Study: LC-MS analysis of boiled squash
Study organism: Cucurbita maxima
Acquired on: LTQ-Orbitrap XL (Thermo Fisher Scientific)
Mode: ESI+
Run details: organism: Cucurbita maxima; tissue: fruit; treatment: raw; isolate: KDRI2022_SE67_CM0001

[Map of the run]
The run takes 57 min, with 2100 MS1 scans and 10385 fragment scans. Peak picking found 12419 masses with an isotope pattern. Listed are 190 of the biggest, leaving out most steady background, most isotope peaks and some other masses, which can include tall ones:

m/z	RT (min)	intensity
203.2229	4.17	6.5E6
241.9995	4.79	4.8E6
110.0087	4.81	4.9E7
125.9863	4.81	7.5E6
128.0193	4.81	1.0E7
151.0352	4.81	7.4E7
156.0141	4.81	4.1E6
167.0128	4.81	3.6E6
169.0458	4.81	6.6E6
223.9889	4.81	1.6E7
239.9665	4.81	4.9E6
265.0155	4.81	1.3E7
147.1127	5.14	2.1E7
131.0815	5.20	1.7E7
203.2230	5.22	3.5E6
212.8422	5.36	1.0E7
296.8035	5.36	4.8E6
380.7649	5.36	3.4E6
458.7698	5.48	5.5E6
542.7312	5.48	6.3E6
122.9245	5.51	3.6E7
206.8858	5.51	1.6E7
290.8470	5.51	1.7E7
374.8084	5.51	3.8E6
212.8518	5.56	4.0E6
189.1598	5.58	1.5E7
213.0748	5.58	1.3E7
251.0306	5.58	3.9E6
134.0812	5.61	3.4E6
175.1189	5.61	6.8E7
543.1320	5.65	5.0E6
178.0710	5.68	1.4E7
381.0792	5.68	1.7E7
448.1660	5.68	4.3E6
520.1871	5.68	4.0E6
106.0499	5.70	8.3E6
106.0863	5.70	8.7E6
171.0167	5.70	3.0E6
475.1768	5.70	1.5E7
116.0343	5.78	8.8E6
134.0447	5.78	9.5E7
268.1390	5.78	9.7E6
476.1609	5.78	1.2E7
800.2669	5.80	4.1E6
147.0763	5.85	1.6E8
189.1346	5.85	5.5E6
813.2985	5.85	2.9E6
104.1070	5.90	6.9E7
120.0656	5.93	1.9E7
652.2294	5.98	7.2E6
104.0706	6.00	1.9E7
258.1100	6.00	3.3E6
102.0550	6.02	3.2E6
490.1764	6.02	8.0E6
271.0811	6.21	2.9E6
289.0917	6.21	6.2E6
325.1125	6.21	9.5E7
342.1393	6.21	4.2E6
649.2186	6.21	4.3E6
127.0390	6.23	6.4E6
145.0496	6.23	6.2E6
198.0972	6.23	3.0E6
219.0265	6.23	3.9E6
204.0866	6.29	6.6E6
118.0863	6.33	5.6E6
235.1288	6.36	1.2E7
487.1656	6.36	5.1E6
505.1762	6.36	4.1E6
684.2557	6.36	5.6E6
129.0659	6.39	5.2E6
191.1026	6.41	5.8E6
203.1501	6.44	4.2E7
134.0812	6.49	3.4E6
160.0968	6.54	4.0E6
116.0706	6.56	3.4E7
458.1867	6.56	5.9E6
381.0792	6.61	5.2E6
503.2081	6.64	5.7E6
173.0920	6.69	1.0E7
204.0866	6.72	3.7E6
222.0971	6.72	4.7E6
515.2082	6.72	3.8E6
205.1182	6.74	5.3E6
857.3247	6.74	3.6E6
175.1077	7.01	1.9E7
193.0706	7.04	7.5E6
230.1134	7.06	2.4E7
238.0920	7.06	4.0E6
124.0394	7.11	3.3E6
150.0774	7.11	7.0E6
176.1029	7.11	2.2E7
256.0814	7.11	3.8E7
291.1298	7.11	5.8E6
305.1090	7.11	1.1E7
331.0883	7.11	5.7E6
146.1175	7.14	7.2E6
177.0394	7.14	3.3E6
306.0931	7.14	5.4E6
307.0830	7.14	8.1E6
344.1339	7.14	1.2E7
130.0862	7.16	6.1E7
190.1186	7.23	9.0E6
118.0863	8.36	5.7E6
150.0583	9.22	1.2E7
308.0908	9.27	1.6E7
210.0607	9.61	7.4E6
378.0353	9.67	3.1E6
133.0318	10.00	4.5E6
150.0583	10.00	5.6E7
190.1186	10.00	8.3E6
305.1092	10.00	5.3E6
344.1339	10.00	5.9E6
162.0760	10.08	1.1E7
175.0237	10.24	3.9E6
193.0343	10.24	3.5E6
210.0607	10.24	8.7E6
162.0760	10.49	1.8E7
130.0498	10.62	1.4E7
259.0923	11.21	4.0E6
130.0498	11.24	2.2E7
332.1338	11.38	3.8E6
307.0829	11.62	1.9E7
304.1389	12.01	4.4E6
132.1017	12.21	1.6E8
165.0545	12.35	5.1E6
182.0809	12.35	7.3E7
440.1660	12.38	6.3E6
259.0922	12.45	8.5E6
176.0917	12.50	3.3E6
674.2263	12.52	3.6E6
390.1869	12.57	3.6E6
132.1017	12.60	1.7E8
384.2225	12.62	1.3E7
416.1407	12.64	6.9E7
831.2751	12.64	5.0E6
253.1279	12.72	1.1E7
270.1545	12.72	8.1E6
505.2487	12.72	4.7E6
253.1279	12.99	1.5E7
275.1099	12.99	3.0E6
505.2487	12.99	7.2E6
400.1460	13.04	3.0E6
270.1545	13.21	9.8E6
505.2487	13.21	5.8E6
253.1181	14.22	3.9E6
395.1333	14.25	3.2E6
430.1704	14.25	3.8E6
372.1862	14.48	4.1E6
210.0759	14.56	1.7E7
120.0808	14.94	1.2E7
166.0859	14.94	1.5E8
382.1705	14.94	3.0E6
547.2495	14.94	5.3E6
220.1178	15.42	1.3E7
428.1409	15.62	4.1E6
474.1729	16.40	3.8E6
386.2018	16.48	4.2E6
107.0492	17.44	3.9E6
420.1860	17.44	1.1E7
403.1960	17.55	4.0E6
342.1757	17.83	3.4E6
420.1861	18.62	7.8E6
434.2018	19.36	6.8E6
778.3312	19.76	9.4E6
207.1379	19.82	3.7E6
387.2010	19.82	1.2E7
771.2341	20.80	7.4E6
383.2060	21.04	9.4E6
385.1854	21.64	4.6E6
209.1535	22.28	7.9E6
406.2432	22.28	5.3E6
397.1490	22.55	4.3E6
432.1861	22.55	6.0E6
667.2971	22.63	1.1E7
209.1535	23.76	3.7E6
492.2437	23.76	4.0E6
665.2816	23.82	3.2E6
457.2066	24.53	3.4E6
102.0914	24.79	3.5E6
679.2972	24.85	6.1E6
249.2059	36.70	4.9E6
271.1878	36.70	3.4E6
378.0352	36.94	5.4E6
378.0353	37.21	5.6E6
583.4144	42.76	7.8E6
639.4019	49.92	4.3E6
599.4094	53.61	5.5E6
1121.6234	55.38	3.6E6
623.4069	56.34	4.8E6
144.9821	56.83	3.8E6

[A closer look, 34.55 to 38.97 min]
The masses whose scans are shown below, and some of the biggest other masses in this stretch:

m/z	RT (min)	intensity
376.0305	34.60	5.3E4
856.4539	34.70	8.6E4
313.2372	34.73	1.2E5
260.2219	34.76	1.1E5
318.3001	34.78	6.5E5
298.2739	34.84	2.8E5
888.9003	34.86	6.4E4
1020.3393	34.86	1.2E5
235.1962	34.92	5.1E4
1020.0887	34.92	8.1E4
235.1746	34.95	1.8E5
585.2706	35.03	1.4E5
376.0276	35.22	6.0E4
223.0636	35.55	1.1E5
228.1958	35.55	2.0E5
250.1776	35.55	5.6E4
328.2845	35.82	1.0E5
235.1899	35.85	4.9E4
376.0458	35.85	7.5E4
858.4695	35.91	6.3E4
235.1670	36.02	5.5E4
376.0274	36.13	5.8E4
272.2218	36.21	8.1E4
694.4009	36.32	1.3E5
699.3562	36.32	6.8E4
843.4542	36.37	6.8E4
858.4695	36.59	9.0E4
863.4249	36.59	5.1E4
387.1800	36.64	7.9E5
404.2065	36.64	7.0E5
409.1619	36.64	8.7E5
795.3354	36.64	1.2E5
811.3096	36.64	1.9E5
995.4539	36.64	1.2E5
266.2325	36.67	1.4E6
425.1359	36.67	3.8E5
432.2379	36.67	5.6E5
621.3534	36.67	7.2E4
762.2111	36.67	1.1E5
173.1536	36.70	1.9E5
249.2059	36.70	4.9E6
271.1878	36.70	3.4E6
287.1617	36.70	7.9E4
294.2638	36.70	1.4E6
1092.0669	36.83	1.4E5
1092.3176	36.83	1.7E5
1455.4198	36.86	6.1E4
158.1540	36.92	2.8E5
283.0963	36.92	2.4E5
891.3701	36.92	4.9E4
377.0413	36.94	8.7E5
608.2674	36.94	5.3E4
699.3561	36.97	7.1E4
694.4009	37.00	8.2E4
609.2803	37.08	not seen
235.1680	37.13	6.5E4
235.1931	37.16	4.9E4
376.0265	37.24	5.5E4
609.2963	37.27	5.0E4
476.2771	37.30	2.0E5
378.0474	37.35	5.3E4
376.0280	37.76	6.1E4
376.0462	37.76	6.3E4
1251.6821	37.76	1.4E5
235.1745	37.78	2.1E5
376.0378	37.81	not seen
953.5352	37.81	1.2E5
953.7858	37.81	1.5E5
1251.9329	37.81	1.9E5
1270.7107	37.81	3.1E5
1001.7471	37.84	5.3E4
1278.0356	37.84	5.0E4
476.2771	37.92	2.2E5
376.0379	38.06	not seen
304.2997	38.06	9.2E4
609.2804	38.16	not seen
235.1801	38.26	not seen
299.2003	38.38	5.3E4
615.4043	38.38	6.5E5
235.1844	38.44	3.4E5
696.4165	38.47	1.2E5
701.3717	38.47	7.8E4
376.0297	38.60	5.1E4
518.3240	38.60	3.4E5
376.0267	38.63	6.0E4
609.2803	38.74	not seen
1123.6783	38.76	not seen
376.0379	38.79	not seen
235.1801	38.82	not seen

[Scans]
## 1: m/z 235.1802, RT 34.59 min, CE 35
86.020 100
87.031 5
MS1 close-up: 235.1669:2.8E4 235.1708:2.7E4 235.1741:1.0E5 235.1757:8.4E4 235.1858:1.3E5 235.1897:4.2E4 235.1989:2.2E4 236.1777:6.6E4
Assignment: Best ion formula, uncertain: C14H23N2O+. Much of the strong signal is not assigned to this ion.

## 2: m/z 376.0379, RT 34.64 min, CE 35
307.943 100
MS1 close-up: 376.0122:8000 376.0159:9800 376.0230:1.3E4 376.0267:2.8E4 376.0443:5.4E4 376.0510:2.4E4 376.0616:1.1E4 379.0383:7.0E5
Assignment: Best ion formula, uncertain: C15H17Cl3N3O2+. This scan alone may not settle the call. Much of the strong signal is not assigned to this ion.

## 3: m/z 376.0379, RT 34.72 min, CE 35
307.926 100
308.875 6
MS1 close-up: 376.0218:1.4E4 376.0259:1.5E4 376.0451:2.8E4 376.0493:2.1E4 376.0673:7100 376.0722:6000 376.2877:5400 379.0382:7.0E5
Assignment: Best ion formula, uncertain: C15H17Cl3N3O2+. This scan alone may not settle the call. Much of the strong signal is not assigned to this ion.

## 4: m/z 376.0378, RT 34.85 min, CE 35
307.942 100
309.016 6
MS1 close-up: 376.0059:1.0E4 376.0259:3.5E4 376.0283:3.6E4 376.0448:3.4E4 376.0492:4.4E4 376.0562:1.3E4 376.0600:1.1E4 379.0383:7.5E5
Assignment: Ion formula C15H17Cl3N3O2+; adduct and structure open. This scan alone may not settle the call. Much of the strong signal is not assigned to this ion.

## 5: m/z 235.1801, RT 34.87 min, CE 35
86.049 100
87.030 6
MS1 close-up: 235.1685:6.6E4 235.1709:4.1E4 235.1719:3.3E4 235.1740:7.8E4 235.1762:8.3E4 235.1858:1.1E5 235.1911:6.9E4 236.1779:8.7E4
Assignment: Best ion formula, uncertain: C14H23N2O+. Much of the strong signal is not assigned to this ion.

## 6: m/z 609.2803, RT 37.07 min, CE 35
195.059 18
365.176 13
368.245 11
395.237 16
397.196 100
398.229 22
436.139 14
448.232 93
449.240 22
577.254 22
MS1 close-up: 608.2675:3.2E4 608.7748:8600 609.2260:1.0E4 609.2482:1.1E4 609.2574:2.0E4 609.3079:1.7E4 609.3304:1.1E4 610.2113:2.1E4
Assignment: Neutral losses: CH4O to 577.254. [M+H]+ of C33H40N2O9; best candidate, uncertain: Reserpine, COC(=O)C1C2CC3c4[nH]c5cc(OC)ccc5c4CCN3CC2CC(OC(=O)c2cc(OC)c(OC)c(OC)c2)C1OC. This scan alone may not settle the call. Estimated probability 0.68.
Possible structures for C33H40N2O9 [M+H]+ (probability): Reserpine, COC(=O)C1C2CC3c4[nH]c5cc(OC)ccc5c4CCN3CC2CC(OC(=O)c2cc(OC)c(OC)c(OC)c2)C1OC, p=0.68 | Methoserpidine, COC(=O)C1C2CC3c4[nH]c5ccc(OC)cc5c4CCN3CC2CC(OC(=O)c2cc(OC)c(OC)c(OC)c2)C1OC, p=0.14 | something else, p=0.18

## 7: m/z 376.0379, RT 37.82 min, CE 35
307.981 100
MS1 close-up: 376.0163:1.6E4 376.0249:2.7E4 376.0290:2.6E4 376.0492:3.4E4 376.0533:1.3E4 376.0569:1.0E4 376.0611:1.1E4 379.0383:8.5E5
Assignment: Best ion formula, uncertain: C15H17Cl3N3O2+. This scan alone may not settle the call.

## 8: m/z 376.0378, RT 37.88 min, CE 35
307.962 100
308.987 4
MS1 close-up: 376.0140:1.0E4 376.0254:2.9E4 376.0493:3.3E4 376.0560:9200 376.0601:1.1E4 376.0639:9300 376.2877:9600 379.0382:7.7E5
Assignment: Ion formula C15H17Cl3N3O2+; adduct and structure open. This scan alone may not settle the call. Much of the strong signal is not assigned to this ion.

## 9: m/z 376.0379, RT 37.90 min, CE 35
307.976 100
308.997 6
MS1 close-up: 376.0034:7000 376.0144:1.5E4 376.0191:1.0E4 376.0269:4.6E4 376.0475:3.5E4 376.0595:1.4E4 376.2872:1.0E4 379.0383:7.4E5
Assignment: Neutral losses: C5H8 to 307.976. [M+H]+ of C15H16Cl3N3O2; best candidate, uncertain: Prochloraz, CCCN(CCOc1c(Cl)cc(Cl)cc1Cl)C(=O)n1ccnc1. Estimated probability 0.68. Class: Phenol ethers. This scan alone may not settle the call.
Possible structures for C15H16Cl3N3O2 [M+H]+ (probability): Prochloraz, CCCN(CCOc1c(Cl)cc(Cl)cc1Cl)C(=O)n1ccnc1, p=0.68 | something else, p=0.32

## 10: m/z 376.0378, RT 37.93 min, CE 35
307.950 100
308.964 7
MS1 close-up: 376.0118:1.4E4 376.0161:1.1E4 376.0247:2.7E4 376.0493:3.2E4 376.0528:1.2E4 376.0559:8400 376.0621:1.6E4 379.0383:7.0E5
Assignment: Ion formula C15H17Cl3N3O2+; adduct and structure open. This scan alone may not settle the call. Much of the strong signal is not assigned to this ion.

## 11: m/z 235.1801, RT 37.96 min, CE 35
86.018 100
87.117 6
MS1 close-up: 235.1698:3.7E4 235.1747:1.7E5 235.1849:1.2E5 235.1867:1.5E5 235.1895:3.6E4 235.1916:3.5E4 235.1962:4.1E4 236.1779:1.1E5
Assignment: Best ion formula, uncertain: C14H23N2O+. Much of the strong signal is not assigned to this ion.

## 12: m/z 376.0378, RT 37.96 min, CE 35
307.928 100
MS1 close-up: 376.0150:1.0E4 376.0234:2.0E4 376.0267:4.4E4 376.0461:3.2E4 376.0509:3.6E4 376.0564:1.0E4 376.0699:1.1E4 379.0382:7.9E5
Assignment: Ion formula C15H17Cl3N3O2+; adduct and structure open. This scan alone may not settle the call. Much of the strong signal is not assigned to this ion.

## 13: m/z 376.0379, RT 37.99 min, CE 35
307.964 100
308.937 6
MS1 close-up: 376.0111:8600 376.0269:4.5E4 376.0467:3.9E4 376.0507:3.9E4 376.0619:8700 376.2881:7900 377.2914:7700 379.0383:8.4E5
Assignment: Ion formula C15H17Cl3N3O2+; adduct and structure open. This scan alone may not settle the call. Much of the strong signal is not assigned to this ion.

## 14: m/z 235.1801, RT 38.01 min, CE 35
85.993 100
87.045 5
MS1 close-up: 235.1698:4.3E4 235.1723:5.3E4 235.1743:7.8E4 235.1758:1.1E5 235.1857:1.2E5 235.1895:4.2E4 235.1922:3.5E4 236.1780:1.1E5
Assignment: Best ion formula, uncertain: C14H23N2O+. Much of the strong signal is not assigned to this ion.

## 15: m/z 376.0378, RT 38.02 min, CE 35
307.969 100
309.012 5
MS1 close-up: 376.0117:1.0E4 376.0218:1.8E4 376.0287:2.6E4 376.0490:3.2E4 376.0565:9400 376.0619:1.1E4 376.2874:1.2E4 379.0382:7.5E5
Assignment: [M+H]+ of C15H16Cl3N3O2; best candidate, uncertain: Prochloraz, CCCN(CCOc1c(Cl)cc(Cl)cc1Cl)C(=O)n1ccnc1. Estimated probability 0.69. Class: Phenol ethers. This scan alone may not settle the call.
Possible structures for C15H16Cl3N3O2 [M+H]+ (probability): Prochloraz, CCCN(CCOc1c(Cl)cc(Cl)cc1Cl)C(=O)n1ccnc1, p=0.69 | something else, p=0.31

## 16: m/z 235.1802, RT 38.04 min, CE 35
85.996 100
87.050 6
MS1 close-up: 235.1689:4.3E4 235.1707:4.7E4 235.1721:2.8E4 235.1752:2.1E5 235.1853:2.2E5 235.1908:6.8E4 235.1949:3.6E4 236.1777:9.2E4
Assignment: Best ion formula, uncertain: C14H23N2O+. Much of the strong signal is not assigned to this ion.

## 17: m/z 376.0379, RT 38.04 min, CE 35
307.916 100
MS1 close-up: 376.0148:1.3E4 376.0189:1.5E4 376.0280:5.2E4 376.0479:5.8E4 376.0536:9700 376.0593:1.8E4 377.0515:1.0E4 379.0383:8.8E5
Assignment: Ion formula C15H17Cl3N3O2+; adduct and structure open. This scan alone may not settle the call. Much of the strong signal is not assigned to this ion.

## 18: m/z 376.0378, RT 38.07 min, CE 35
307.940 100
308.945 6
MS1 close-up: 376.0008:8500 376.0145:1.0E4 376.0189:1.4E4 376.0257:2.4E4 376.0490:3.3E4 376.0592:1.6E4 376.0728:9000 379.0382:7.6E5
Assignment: Ion formula C15H17Cl3N3O2+; adduct and structure open. This scan alone may not settle the call. Much of the strong signal is not assigned to this ion.

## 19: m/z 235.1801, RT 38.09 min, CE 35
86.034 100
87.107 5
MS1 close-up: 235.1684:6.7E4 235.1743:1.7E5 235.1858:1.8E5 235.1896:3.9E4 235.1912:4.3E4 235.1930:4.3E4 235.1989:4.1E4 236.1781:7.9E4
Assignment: Best ion formula, uncertain: C14H23N2O+. Much of the strong signal is not assigned to this ion.

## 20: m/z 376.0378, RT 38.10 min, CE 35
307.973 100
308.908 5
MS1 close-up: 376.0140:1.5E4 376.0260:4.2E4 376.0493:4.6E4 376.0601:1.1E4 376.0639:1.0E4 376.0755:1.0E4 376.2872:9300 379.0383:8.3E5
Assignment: Neutral losses: C5H8 to 307.973. Tentatively Prochloraz, CCCN(CCOc1c(Cl)cc(Cl)cc1Cl)C(=O)n1ccnc1 or a related isomer (C15H16Cl3N3O2, [M+H]+). Estimated probability 0.66.
Possible structures for C15H16Cl3N3O2 [M+H]+ (probability): Prochloraz, CCCN(CCOc1c(Cl)cc(Cl)cc1Cl)C(=O)n1ccnc1, p=0.47 | something else, p=0.53

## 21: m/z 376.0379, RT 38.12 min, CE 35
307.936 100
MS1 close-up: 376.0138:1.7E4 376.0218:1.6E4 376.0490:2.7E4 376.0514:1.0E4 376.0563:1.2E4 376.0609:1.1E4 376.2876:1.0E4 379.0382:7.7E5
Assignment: Best ion formula, uncertain: C15H17Cl3N3O2+. This scan alone may not settle the call. Much of the strong signal is not assigned to this ion.

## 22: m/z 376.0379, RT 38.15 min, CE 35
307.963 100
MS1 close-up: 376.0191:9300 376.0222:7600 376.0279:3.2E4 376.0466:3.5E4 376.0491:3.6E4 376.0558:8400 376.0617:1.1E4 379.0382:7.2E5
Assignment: Best ion formula, uncertain: C15H17Cl3N3O2+. This scan alone may not settle the call. Much of the strong signal is not assigned to this ion.

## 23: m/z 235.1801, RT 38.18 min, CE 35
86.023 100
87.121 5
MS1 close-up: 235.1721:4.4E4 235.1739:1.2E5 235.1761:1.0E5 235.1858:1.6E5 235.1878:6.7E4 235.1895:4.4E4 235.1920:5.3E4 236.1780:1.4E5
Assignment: Best ion formula, uncertain: C14H23N2O+. Much of the strong signal is not assigned to this ion.

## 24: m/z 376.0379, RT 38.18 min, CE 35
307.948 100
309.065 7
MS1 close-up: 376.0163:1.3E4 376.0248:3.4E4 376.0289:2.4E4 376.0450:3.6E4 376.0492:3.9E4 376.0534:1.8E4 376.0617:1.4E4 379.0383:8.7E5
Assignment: Best ion formula, uncertain: C15H17Cl3N3O2+. This scan alone may not settle the call. Much of the strong signal is not assigned to this ion.

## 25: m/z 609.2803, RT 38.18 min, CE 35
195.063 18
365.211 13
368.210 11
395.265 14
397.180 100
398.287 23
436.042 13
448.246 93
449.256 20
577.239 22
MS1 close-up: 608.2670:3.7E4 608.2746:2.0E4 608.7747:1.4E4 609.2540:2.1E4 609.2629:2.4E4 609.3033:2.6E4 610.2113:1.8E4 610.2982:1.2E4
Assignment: [M+H]+ of C33H40N2O9; best candidate, uncertain: Reserpine, COC(=O)C1C2CC3c4[nH]c5cc(OC)ccc5c4CCN3CC2CC(OC(=O)c2cc(OC)c(OC)c(OC)c2)C1OC. This scan alone may not settle the call. Estimated probability 0.52.
Possible structures for C33H40N2O9 [M+H]+ (probability): Reserpine, COC(=O)C1C2CC3c4[nH]c5cc(OC)ccc5c4CCN3CC2CC(OC(=O)c2cc(OC)c(OC)c(OC)c2)C1OC, p=0.52 | Methoserpidine, COC(=O)C1C2CC3c4[nH]c5ccc(OC)cc5c4CCN3CC2CC(OC(=O)c2cc(OC)c(OC)c(OC)c2)C1OC, p=0.13 | something else, p=0.35

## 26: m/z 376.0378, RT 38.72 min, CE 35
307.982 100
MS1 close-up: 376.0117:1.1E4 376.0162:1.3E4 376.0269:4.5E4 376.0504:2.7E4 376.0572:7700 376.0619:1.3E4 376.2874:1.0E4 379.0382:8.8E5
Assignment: Ion formula C15H17Cl3N3O2+; adduct and structure open. This scan alone may not settle the call.

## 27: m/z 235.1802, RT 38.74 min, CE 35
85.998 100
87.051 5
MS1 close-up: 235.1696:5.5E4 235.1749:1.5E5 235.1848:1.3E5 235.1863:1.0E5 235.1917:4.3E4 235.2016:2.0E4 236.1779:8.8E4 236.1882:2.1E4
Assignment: Best ion formula, uncertain: C14H23N2O+. Much of the strong signal is not assigned to this ion.

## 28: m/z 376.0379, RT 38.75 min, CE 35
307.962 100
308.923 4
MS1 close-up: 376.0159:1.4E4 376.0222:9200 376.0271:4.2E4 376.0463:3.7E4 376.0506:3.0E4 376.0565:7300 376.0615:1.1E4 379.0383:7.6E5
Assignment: Best ion formula, uncertain: C15H17Cl3N3O2+. This scan alone may not settle the call. Much of the strong signal is not assigned to this ion.

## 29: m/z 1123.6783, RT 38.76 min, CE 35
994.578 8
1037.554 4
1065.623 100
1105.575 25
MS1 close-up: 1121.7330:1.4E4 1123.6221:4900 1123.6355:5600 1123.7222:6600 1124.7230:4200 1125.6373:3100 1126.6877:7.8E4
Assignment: Tentatively Aureobasidin A, CCC(C)C1NC(=O)C2CCCN2C(=O)C(Cc2ccccc2)N(C)C(=O)C(Cc2ccccc2)NC(=O)C(C(C)C)N(C)C(=O)C(C(C)CC)OC(=O)C(C(C)(C)O)N(C)C(=O)C(CC(C)C)NC(=O)C(C(C)C)N(C)C1=O or a related isomer (C60H92N8O11, [M+Na]+). Estimated probability 0.63.

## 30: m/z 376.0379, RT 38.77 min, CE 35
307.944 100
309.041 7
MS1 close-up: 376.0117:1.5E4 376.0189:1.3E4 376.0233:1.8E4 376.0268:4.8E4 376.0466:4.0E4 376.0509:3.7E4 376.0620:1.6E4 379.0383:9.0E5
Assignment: Best ion formula, uncertain: C15H17Cl3N3O2+. This scan alone may not settle the call. Much of the strong signal is not assigned to this ion.

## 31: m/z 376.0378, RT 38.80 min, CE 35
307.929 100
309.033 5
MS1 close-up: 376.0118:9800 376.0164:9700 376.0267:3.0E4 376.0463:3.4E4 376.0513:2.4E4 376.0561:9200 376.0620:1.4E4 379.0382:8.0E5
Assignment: Ion formula C15H17Cl3N3O2+; adduct and structure open. This scan alone may not settle the call. Much of the strong signal is not assigned to this ion.

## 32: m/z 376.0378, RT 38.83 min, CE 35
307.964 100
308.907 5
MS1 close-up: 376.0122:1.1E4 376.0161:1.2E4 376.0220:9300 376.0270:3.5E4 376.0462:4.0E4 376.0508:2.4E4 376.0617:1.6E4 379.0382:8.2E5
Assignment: Tentatively Prochloraz, CCCN(CCOc1c(Cl)cc(Cl)cc1Cl)C(=O)n1ccnc1 or a related isomer (C15H16Cl3N3O2, [M+H]+). Estimated probability 0.66.
Possible structures for C15H16Cl3N3O2 [M+H]+ (probability): Prochloraz, CCCN(CCOc1c(Cl)cc(Cl)cc1Cl)C(=O)n1ccnc1, p=0.47 | something else, p=0.53

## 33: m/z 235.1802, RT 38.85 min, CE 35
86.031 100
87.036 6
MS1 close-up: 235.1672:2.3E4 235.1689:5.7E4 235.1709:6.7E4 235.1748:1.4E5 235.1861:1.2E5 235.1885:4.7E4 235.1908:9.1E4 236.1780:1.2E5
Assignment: Best ion formula, uncertain: C14H23N2O+. Much of the strong signal is not assigned to this ion.

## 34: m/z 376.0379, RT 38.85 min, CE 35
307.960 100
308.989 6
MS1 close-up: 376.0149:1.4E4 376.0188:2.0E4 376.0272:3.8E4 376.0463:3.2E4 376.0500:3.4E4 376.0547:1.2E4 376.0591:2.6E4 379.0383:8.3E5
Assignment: Best ion formula, uncertain: C15H17Cl3N3O2+. This scan alone may not settle the call. Much of the strong signal is not assigned to this ion.

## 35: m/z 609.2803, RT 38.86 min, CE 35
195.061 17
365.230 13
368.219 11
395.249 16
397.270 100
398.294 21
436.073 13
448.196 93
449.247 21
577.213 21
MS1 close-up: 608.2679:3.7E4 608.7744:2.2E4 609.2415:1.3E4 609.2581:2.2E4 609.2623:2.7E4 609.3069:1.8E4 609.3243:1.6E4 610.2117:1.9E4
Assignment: Ion formula C33H41N2O9+; adduct and structure open.

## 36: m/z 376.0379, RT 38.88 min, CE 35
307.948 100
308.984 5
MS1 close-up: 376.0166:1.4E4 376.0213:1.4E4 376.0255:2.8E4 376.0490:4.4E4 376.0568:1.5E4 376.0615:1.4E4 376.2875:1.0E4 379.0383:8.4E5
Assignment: Ion formula C15H17Cl3N3O2+; adduct and structure open. This scan alone may not settle the call. Much of the strong signal is not assigned to this ion.

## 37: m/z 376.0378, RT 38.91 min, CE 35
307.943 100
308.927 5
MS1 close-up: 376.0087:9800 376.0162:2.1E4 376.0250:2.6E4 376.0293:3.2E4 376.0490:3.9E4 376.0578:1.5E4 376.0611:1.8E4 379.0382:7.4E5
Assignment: Best ion formula, uncertain: C15H17Cl3N3O2+. This scan alone may not settle the call. Much of the strong signal is not assigned to this ion.

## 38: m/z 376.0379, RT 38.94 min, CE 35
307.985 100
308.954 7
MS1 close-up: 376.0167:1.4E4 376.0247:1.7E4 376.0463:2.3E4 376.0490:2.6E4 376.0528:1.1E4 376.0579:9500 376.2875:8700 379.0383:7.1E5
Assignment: Best ion formula, uncertain: C15H17Cl3N3O2+. This scan alone may not settle the call. Much of the strong signal is not assigned to this ion.

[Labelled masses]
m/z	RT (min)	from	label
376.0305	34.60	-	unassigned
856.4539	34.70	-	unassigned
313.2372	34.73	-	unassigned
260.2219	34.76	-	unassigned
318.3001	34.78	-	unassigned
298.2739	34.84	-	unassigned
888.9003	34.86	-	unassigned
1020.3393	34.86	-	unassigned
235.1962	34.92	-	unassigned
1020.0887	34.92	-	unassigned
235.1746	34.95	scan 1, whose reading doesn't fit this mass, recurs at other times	unassigned (perhaps background, or a peak's tail)
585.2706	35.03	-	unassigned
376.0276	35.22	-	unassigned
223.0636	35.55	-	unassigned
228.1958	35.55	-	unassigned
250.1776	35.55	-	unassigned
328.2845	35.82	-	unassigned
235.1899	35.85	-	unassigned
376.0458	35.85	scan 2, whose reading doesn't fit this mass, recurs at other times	unassigned (perhaps background, or a peak's tail)
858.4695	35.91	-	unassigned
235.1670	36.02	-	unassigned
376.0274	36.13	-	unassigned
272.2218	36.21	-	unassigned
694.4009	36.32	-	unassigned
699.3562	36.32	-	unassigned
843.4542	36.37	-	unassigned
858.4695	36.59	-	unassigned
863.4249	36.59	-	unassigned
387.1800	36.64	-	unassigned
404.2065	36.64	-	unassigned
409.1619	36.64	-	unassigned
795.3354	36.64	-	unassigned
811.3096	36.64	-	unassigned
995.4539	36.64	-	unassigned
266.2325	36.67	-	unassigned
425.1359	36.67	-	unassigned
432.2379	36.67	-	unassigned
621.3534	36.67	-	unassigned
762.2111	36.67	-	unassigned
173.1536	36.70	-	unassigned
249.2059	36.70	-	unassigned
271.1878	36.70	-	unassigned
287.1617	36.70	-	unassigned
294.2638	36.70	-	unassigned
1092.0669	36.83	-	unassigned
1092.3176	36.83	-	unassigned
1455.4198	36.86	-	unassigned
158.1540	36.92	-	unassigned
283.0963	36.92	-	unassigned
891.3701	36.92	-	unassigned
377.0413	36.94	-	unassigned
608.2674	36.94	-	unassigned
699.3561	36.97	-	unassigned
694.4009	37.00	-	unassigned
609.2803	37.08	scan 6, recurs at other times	tentatively Reserpine, C33H40N2O9 [M+H]+, often an added standard (not in the survey scan, so doubtful) (perhaps background, or a peak's tail)
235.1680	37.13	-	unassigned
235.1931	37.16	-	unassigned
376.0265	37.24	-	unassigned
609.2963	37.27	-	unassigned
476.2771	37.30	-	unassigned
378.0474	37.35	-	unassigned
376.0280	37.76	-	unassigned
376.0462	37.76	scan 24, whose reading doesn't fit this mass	unassigned
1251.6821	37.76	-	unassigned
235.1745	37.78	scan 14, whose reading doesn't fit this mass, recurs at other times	unassigned (perhaps background, or a peak's tail)
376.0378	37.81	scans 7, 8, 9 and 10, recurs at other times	tentatively Prochloraz, C15H16Cl3N3O2 [M+H]+ (not in the survey scan, so doubtful) (perhaps background, or a peak's tail)
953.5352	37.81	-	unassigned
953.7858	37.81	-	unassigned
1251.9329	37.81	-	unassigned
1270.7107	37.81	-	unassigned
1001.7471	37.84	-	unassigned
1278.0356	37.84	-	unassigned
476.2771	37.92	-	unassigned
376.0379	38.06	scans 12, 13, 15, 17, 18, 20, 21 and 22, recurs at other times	tentatively Prochloraz, C15H16Cl3N3O2 [M+H]+ (not in the survey scan, so doubtful) (perhaps background, or a peak's tail)
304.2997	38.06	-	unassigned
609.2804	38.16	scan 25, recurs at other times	tentatively Reserpine, C33H40N2O9 [M+H]+, often an added standard (not in the survey scan, so doubtful) (perhaps background, or a peak's tail)
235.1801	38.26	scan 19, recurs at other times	tentatively C14H23N2O+ (the spectrum may be mixed) (not in the survey scan, so doubtful) (perhaps background, or a peak's tail)
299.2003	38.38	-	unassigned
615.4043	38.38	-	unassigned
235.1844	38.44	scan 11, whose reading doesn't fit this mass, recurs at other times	unassigned (perhaps background, or a peak's tail)
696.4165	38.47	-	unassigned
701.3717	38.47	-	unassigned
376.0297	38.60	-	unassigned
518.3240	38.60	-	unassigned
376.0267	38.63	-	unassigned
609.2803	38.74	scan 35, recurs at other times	probably C33H41N2O9+ (not in the survey scan, so doubtful) (perhaps background, or a peak's tail)
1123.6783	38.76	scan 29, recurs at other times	tentatively Aureobasidin A or an isomer, C60H92N8O11 [M+Na]+ (not in the survey scan, so doubtful) (perhaps background, or a peak's tail)
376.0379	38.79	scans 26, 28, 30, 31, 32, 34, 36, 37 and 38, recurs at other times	tentatively Prochloraz or an isomer, C15H16Cl3N3O2 [M+H]+ (not in the survey scan, so doubtful) (perhaps background, or a peak's tail)
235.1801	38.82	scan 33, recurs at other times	tentatively C14H23N2O+ (the spectrum may be mixed) (not in the survey scan, so doubtful) (perhaps background, or a peak's tail)